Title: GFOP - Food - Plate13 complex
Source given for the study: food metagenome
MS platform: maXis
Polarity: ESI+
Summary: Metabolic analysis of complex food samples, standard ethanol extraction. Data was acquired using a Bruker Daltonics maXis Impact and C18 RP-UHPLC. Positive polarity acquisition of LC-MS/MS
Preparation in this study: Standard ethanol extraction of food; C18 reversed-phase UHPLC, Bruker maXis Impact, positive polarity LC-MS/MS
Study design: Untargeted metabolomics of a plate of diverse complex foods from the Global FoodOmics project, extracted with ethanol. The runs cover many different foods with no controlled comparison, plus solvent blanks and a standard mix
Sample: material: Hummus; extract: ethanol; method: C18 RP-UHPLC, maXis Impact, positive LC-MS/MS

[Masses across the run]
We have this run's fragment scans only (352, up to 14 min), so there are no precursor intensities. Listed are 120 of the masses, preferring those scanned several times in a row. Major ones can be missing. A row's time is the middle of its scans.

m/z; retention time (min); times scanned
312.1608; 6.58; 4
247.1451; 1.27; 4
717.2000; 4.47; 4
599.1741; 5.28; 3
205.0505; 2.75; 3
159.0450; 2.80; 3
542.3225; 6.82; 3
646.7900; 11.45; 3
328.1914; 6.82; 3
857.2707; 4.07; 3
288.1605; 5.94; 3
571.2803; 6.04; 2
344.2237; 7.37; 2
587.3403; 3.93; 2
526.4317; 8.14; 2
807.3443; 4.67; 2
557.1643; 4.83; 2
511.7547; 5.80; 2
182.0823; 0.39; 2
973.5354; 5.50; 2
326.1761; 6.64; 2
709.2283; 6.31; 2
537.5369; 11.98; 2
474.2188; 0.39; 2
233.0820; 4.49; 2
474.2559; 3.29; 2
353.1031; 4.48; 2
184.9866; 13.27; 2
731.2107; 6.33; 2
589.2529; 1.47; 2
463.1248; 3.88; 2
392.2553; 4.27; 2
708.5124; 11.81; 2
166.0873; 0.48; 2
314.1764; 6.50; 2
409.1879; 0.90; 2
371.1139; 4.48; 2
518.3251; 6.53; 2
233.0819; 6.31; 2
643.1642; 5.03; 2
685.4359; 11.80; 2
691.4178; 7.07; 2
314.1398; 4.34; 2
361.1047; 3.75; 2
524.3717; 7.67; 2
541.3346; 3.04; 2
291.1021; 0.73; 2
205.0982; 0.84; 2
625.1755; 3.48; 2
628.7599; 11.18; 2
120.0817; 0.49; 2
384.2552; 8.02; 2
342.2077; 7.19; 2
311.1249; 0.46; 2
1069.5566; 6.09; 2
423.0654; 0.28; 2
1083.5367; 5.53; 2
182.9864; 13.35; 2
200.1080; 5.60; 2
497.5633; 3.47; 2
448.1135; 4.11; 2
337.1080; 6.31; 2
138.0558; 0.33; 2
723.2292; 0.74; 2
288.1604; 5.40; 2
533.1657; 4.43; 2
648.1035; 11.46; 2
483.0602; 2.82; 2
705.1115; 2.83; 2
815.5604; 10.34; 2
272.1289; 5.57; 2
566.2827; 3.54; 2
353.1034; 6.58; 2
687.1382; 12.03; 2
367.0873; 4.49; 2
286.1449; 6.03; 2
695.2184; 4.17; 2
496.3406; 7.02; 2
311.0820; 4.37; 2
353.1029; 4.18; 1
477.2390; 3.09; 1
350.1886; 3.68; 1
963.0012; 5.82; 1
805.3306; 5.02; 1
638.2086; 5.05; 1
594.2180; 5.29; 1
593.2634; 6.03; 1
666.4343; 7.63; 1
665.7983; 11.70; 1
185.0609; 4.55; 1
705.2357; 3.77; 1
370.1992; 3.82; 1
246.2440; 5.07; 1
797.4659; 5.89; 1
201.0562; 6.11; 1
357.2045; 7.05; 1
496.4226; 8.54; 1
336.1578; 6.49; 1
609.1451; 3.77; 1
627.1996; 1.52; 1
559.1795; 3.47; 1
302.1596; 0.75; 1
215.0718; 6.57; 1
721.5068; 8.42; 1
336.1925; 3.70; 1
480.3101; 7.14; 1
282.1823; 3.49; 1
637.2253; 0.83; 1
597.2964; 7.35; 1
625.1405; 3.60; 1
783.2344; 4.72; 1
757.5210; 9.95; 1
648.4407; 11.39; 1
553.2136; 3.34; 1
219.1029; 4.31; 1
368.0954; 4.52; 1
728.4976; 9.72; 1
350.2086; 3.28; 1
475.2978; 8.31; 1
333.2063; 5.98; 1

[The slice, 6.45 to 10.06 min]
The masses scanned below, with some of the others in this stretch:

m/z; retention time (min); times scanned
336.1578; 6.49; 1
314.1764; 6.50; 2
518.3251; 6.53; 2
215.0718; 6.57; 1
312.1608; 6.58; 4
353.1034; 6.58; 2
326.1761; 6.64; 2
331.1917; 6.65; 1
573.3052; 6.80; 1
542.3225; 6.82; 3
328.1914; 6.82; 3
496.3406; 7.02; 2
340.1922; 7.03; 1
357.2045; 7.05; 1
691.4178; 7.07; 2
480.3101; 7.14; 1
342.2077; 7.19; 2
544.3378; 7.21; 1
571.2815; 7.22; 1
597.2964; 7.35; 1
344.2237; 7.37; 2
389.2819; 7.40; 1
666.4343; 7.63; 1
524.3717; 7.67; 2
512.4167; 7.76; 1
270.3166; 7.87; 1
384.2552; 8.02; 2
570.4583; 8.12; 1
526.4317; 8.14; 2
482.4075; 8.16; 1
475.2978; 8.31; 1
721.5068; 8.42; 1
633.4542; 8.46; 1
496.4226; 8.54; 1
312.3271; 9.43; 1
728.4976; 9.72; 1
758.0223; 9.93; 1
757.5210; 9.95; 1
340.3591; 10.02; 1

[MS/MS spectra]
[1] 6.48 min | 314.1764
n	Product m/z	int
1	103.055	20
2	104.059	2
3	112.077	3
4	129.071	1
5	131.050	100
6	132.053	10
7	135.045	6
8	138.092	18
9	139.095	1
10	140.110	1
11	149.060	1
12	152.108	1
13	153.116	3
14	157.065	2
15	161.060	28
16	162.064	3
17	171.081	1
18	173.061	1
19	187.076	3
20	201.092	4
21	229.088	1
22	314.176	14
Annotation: Composition C19H24NO3+; not identified further. Class: Benzodioxoles.
Peak assignments: 314.176 C19H24NO3+ precursor; 161.060 C10H9O2+; 138.092 C8H12NO+; 135.045 C8H7O2+; 131.050 C9H7O+; 103.055 C8H7+

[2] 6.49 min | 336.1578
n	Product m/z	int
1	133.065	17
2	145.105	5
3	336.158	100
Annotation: Tentatively O=C(C=CCCC=Cc1ccc2c(c1)OCO2)N1CCCCC1 (C19H23NO3, [M+Na]+). Another ion of the same compound would help confirm this.
Peak assignments: 336.158 C19H23NNaO3+ precursor; 133.065 C9H9O+

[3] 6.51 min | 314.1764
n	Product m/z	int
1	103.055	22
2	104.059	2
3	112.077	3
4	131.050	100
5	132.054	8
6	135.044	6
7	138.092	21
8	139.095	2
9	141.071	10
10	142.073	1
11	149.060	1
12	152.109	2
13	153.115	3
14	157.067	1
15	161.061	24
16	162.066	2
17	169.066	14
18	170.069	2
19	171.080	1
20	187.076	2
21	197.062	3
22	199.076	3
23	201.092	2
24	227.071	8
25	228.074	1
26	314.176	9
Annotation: Appears at about the same time as scan 2, and together they fit one molecule, C19H23NO3, as [M+Na]+ there and [M+H]+ here. The ion is then C19H24NO3+.
Peak assignments: 314.176 C19H24NO3+ precursor; 227.071 C14H11O3+; 169.066 C12H9O+; 161.061 C10H9O2+; 141.071 C11H9+; 138.092 C8H12NO+; 135.044 C8H7O2+; 131.050 C9H7O+; 103.055 C8H7+

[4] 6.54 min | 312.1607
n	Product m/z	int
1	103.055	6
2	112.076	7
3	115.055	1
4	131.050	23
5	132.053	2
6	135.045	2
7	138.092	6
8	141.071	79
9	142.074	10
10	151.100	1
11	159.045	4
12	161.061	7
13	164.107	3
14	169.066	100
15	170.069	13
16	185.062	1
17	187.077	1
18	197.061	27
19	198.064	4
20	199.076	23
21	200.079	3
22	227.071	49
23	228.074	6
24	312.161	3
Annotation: Composition C19H22NO3+; not identified further. Class: Benzodioxoles.
Peak assignments: 312.161 C19H22NO3+ precursor; 227.071 C14H11O3+; 199.076 C13H11O2+; 197.061 C13H9O2+; 169.066 C12H9O+; 161.061 C10H9O2+; 141.071 C11H9+; 138.092 C8H12NO+; 131.050 C9H7O+; 112.076 C6H10NO+; 103.055 C8H7+

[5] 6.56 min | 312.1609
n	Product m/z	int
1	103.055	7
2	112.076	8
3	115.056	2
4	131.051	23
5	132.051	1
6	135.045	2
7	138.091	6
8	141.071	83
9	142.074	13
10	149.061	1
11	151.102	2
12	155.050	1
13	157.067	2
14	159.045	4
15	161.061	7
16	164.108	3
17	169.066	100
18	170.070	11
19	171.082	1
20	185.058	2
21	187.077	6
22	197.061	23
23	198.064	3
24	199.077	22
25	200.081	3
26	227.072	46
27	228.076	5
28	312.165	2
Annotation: Composition C19H22NO3+; not identified further.
Peak assignments: 227.072 C14H11O3+; 199.077 C13H11O2+; 197.061 C13H9O2+; 187.077 C12H11O2+; 169.066 C12H9O+; 161.061 C10H9O2+; 159.045 C10H7O2+; 141.071 C11H9+; 138.091 C8H12NO+; 131.051 C9H7O+; 112.076 C6H10NO+; 103.055 C8H7+

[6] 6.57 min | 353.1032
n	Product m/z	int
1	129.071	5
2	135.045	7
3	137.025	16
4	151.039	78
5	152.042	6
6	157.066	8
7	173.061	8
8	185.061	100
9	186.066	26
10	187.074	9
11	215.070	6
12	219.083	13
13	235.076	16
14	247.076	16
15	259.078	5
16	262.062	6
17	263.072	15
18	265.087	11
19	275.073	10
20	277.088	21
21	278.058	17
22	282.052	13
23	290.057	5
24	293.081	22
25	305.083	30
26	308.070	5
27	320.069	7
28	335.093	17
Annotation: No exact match. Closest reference: Sesamin, c1cc2c(cc1C1OCC3C(c4ccc5c(c4)OCO5)OCC13)OCO2 ([M+H-H2O]+ 337.1071), shifted by +15.9949 (+O). (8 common, 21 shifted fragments) That gives C20H17O6+. Treat the relationship as a lead only.
Peak assignments: 335.093 C20H15O5+; 305.083 C19H13O4+; 293.081 C18H13O4+; 282.052 C16H10O5+•; 278.058 C17H10O4+•; 277.088 C18H13O3+; 275.073 C18H11O3+; 265.087 C17H13O3+; 263.072 C17H11O3+; 259.078 C18H11O2+; 247.076 C17H11O2+; 235.076 C16H11O2+; 219.083 C16H11O+; 215.070 C13H11O3+; 185.061 C12H9O2+; 173.061 C11H9O2+; 157.066 C11H9O+; 151.039 C8H7O3+; 135.045 C8H7O2+; 129.071 C10H9+

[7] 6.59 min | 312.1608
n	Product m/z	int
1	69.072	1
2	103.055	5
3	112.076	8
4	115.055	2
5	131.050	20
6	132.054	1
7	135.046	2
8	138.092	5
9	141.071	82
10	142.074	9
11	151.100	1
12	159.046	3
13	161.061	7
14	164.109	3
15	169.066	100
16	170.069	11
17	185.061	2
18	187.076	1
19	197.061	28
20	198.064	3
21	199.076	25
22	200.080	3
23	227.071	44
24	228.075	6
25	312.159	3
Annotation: Composition C19H22NO3+; not identified further. Class: Benzodioxoles.
Peak assignments: 312.159 C19H22NO3+ precursor; 227.071 C14H11O3+; 199.076 C13H11O2+; 197.061 C13H9O2+; 169.066 C12H9O+; 161.061 C10H9O2+; 141.071 C11H9+; 138.092 C8H12NO+; 131.050 C9H7O+; 112.076 C6H10NO+; 103.055 C8H7+

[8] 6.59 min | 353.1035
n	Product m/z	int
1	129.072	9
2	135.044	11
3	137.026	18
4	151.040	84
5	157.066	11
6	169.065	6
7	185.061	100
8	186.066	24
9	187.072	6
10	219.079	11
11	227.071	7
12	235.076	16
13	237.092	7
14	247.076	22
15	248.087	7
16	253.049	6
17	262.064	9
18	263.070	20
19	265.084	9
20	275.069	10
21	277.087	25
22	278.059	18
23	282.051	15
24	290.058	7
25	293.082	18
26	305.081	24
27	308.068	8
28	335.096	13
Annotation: Composition C20H17O6+; not identified further.
Peak assignments: 305.081 C19H13O4+; 293.082 C18H13O4+; 278.059 C17H10O4+•; 277.087 C18H13O3+; 263.070 C17H11O3+; 247.076 C17H11O2+; 237.092 C16H13O2+; 235.076 C16H11O2+; 227.071 C14H11O3+; 185.061 C12H9O2+; 157.066 C11H9O+; 151.040 C8H7O3+

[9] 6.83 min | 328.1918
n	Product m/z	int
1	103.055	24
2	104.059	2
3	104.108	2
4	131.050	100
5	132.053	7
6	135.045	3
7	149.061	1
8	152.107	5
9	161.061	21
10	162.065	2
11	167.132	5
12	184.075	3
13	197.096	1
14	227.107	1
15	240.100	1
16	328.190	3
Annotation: Composition C20H26NO3+; not identified further. Class: Benzodioxoles.
Peak assignments: 328.190 C20H26NO3+ precursor; 161.061 C10H9O2+; 152.107 C9H14NO+; 131.050 C9H7O+; 103.055 C8H7+

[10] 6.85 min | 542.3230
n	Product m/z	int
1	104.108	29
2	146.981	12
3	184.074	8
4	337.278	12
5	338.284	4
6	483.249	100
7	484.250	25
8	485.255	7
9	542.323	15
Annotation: Likely formula C26H50NO7P ([M+Na]+, ion C26H50NNaO7P+).
Peak assignments: 542.323 C26H50NNaO7P+ precursor; 483.249 C23H41NaO7P+; 337.278 C24H35N+•; 104.108 C5H14NO+

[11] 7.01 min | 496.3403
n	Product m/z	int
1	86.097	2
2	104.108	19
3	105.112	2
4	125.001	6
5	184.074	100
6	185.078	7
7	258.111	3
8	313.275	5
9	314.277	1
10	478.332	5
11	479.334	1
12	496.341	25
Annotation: Lipid: LPC 16:0 (C24H50NO7P, [M+H]+).
Peak assignments: 496.341 C24H51NO7P+ precursor; 478.332 C24H49NO6P+; 313.275 C19H37O3+; 184.074 C5H15NO4P+; 125.001 C2H6O4P+; 104.108 C5H14NO+

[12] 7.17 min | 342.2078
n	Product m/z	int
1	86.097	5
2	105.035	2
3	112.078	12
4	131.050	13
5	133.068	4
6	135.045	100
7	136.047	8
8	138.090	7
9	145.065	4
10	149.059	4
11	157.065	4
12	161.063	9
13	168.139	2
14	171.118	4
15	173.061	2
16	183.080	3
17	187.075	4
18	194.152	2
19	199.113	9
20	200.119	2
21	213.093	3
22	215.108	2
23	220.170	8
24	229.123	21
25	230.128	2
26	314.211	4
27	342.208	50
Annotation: [M+H]+, C21H27NO3, O=C(C=CCCCCC=Cc1ccc2c(c1)OCO2)N1CCCCC1, Pipernonaline [level 2].
Peak assignments: 342.208 C21H28NO3+ precursor; 229.123 C15H17O2+ (piece *C=CCCCCC=Cc1ccc2c(c1)OCO2); 220.170 C14H22NO+ (piece *C=CCCCCC=CC(=O)N1CCCCC1); 215.108 C14H15O2+; 199.113 C14H15O+; 173.061 C11H9O2+; 171.118 C13H15+; 157.065 C11H9O+; 145.065 C10H9O+; 135.045 C8H7O2+; 131.050 C9H7O+; 86.097 C5H12N+ (piece *N1CCCCC1)

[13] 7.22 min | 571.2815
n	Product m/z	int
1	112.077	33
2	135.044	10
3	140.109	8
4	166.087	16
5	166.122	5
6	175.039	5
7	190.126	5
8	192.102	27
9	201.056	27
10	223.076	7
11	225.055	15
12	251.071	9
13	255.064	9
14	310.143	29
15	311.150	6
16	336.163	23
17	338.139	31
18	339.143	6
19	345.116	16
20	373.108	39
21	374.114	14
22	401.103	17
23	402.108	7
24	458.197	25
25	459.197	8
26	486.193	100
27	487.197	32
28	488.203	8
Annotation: Likely formula C34H38N2O6 ([M+H]+, ion C34H39N2O6+).
Chance of each structure for C34H38N2O6 [M+H]+: O=C(C1C=CC(c2ccc3c(c2)OCO3)C(C=Cc2ccc3c(c2)OCO3)C1C(=O)N1CCCCC1)N1CCCCC1, p=14%; O=C(C1C=CC(c2ccc3c(c2)OCO3)C(C(=O)N2CCCCC2)C1C=Cc1ccc2c(c1)OCO2)N1CCCCC1, p=5%; O=C(C=CC1C(C(=O)N2CCCCC2)C(C=Cc2ccc3c(c2)OCO3)C1c1ccc2c(c1)OCO2)N1CCCCC1, p=3%; O=C(C=CC1C(C(=O)N2CCCCC2)C=CC(c2ccc3c(c2)OCO3)C1c1ccc2c(c1)OCO2)N1CCCCC1, p=3%; none of these, p=75%
Peak assignments: 486.193 C29H28NO6+; 458.197 C28H28NO5+; 401.103 C24H17O6+; 373.108 C23H17O5+; 345.116 C22H17O4+; 338.139 C20H20NO4+; 336.163 C21H22NO3+; 310.143 C16H22O6+•; 251.071 C16H11O3+; 225.055 C14H9O3+; 223.076 C15H11O2+; 201.056 C12H9O3+; 192.102 C11H14NO2+; 166.087 C9H12NO2+; 135.044 C8H7O2+; 112.077 C6H10NO+

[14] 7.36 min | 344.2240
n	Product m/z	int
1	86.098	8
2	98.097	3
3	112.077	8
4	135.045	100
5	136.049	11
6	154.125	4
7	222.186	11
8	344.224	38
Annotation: C21H29NO3, seen as [M+H]+. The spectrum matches Piperolein B, O=C(CCCCCCC=Cc1ccc2c(c1)OCO2)N1CCCCC1 (MSI level 2). Isomers are not excluded.
Peak assignments: 344.224 C21H30NO3+ precursor; 222.186 C14H24NO+ (piece *C=CCCCCCCC(=O)N1CCCCC1); 135.045 C8H7O2+; 112.077 C6H10NO+ (piece *C(=O)N1CCCCC1); 98.097 C6H12N+; 86.098 C5H12N+ (piece *N1CCCCC1)

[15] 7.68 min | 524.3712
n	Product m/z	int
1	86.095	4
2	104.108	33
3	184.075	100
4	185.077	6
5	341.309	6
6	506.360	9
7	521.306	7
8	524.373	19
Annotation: lysophosphatidylcholine; LPC 18:0; C26H54NO7P; [M+H]+. The spectrum gives chain length, not branching or attachment site.
Peak assignments: 524.373 C26H55NO7P+ precursor; 341.309 C21H41O3+; 184.075 C5H15NO4P+; 104.108 C5H14NO+

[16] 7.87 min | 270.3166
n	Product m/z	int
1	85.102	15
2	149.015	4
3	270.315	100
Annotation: Composition C18H40N+; not identified further. A better scan would help confirm this.
Peak assignments: 270.315 C18H40N+ precursor; 85.102 C6H13+

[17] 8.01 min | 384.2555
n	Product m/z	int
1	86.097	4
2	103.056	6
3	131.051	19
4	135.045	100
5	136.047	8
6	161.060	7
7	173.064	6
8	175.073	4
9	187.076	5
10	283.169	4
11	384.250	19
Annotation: [M+H]+, C24H33NO3, CC(C)CNC(=O)C=CC=CCCCCCCC=Cc1ccc2c(c1)OCO2, guineensine [level 2] The spectrum does not place double bonds or branches.
Peak assignments: 283.169 C19H23O2+; 187.076 C12H11O2+; 161.060 C10H9O2+; 135.045 C8H7O2+; 131.051 C9H7O+; 103.056 C8H7+; 86.097 C5H12N+

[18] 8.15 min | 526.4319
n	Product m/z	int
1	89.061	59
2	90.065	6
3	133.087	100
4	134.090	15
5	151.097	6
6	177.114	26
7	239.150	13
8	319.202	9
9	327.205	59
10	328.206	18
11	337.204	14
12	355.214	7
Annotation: Likely formula C27H56O8 ([M+NH4]+, ion C27H60NO8+).
Chance of each structure for C27H56O8 [M+NH4]+: CCCCCCCCCCCCCOCCOCCOCCOCCOCCOCCOCCO, p=19%; CCCCCCCCCCCC(C)OCCOCCOCCOCCOCCOCCOCCO (in silico), p=10%; none of these, p=71%
Peak assignments: 327.205 C14H31O8+; 239.150 C10H23O6+; 151.097 C6H15O4+

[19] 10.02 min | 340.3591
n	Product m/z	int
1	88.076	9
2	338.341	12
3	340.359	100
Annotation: Composition C22H46NO+; not identified further. A better scan would help confirm this.

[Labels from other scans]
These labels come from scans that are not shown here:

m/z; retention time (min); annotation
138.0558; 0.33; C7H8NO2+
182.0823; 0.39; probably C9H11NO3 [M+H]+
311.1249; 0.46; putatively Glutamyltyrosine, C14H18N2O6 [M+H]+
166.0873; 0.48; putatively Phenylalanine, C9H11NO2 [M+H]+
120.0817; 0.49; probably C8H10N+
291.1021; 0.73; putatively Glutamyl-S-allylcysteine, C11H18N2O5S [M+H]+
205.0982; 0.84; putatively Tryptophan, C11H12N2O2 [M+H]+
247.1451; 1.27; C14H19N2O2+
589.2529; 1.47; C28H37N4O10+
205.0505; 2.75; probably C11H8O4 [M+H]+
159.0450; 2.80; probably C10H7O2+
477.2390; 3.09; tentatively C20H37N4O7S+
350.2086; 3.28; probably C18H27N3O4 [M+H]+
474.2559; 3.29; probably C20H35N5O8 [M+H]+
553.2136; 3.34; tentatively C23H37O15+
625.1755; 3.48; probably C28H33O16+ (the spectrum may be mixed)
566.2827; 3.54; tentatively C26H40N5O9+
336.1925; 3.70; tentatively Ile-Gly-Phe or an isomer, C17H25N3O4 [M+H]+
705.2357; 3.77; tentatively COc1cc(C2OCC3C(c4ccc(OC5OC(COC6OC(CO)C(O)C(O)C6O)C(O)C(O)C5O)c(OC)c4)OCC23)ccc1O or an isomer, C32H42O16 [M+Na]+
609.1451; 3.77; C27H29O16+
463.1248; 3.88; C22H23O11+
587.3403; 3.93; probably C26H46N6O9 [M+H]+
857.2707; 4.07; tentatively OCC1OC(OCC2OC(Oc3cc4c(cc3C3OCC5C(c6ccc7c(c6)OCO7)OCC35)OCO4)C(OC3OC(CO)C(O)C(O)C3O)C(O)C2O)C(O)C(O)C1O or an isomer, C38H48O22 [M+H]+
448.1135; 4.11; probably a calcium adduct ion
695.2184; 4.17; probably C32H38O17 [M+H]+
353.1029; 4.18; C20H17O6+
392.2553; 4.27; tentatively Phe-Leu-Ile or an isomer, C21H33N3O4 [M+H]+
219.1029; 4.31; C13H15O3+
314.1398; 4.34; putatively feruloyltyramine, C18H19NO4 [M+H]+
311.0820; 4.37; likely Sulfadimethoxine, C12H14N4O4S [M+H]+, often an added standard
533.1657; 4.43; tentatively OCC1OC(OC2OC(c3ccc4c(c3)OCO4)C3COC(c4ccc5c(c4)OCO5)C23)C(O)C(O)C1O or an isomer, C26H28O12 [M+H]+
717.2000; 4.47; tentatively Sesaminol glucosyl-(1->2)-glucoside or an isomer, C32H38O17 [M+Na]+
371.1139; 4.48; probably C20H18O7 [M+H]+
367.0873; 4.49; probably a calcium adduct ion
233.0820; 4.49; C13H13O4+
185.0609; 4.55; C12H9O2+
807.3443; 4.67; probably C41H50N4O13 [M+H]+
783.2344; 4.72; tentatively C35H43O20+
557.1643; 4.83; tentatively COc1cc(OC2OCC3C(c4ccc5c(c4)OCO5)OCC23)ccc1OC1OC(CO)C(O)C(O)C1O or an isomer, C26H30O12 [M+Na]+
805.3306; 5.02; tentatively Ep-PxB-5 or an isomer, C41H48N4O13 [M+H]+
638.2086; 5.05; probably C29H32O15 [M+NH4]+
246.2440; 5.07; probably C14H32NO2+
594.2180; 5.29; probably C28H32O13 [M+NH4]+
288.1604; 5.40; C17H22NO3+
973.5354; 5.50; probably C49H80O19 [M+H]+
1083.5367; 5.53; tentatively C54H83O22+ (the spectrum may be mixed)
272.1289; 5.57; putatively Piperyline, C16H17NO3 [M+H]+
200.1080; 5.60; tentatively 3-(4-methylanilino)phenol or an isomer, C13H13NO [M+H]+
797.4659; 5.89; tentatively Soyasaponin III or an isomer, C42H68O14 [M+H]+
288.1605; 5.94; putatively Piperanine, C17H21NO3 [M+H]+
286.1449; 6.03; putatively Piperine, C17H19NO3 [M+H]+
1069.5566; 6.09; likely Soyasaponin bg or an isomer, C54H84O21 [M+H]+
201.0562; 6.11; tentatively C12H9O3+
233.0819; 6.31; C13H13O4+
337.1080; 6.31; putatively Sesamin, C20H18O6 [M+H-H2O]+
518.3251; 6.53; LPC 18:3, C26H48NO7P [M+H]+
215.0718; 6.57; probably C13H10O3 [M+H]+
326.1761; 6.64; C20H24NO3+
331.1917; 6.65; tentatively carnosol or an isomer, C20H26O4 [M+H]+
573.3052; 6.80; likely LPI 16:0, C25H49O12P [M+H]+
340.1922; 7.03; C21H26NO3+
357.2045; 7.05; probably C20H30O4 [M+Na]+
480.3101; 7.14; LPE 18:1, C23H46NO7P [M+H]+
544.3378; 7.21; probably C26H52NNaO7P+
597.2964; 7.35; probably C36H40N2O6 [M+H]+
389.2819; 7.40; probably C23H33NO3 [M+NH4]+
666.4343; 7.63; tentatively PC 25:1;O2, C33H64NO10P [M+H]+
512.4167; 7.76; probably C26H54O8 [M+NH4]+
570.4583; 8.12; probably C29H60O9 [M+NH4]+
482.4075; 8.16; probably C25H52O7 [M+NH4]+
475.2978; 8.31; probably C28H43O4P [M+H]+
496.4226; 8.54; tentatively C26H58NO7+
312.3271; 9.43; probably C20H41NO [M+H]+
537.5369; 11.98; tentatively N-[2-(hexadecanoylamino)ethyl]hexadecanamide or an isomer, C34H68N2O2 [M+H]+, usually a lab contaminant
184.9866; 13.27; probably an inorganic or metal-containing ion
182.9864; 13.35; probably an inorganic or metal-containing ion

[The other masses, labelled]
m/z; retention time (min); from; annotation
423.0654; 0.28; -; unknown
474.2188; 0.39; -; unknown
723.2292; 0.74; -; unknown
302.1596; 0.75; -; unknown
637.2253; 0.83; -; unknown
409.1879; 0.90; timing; probably [2M+H]+ of the molecule that gives 205.0982 (putatively Tryptophan)
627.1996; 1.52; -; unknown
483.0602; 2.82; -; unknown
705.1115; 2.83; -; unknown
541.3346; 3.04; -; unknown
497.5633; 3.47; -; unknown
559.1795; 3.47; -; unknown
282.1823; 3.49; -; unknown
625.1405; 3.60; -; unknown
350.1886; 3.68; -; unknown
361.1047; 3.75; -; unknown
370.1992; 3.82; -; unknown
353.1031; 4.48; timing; probably [M+H-H2O]+ of the molecule that gives 371.1139 (C20H18O7)
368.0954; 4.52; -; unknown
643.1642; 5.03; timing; probably [M+Na]+ of the molecule that gives 638.2086 (C29H32O15)
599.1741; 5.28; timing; probably [M+Na]+ of the molecule that gives 594.2180 (C28H32O13)
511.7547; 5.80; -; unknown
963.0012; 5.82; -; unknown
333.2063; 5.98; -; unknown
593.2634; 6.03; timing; probably [2M+Na]+ of the molecule that gives 286.1449 (putatively Piperine)
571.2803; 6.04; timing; probably [2M+H]+ of the molecule that gives 286.1449 (putatively Piperine)
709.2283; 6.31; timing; probably [2M+H]+ of the molecule that gives 337.1080 (putatively Sesamin)
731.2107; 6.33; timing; probably [2M+Na]+ of the molecule that gives 337.1080 (putatively Sesamin)
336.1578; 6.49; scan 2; tentatively O=C(C=CCCC=Cc1ccc2c(c1)OCO2)N1CCCCC1, C19H23NO3 [M+Na]+
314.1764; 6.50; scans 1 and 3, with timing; probably [M+H]+ of the molecule that gives 336.1578 (tentatively O=C(C=CCCC=Cc1ccc2c(c1)OCO2)N1CCCCC1)
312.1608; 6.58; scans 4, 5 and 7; C19H22NO3+
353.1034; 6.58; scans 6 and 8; C20H17O6+
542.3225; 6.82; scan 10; probably C26H50NO7P [M+Na]+
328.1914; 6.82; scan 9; C20H26NO3+
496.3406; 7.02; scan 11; LPC 16:0, C24H50NO7P [M+H]+
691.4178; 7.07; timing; probably [2M+Na]+ of the molecule that gives 357.2045 (C20H30O4)
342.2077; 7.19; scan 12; putatively Pipernonaline, C21H27NO3 [M+H]+
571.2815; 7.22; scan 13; probably C34H38N2O6 [M+H]+
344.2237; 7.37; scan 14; putatively Piperolein B, C21H29NO3 [M+H]+
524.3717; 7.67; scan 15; LPC 18:0, C26H54NO7P [M+H]+
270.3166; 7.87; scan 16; probably C18H40N+
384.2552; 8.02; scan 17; putatively guineensine or an isomer, C24H33NO3 [M+H]+
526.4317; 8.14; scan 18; probably C27H56O8 [M+NH4]+
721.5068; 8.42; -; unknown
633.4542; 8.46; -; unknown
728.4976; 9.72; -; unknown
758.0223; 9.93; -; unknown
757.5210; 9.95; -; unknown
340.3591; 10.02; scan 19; probably C22H46NO+
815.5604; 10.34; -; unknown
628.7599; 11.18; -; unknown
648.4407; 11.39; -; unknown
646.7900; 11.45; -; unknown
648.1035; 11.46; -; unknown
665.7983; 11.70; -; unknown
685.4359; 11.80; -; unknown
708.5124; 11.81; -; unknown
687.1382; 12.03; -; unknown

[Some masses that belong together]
- At 0.84 min, 2 masses probably come from one molecule, putatively Tryptophan (C11H12N2O2): 205.0982 [M+H]+ and 409.1879 [2M+H]+.
- At 4.48 min, 2 masses probably come from one molecule, C20H18O7: 371.1139 [M+H]+ and 353.1031 [M+H-H2O]+.
- At 5.05 min, 2 masses probably come from one molecule, C29H32O15: 638.2086 [M+NH4]+ and 643.1642 [M+Na]+.
- At 5.29 min, 2 masses probably come from one molecule, C28H32O13: 594.2180 [M+NH4]+ and 599.1741 [M+Na]+.
- At 6.03 min, 3 masses probably come from one molecule, putatively Piperine (C17H19NO3): 286.1449 [M+H]+, 571.2803 [2M+H]+ and 593.2634 [2M+Na]+.
- At 6.31 min, 3 masses probably come from one molecule, putatively Sesamin (C20H18O6): 337.1080 [M+H-H2O]+, 709.2283 [2M+H]+ and 731.2107 [2M+Na]+.
- At 6.49 min, 2 masses probably come from one molecule, tentatively O=C(C=CCCC=Cc1ccc2c(c1)OCO2)N1CCCCC1 (C19H23NO3): 336.1578 [M+Na]+ and 314.1764 [M+H]+.
- At 7.05 min, 2 masses probably come from one molecule, C20H30O4: 357.2045 [M+Na]+ and 691.4178 [2M+Na]+.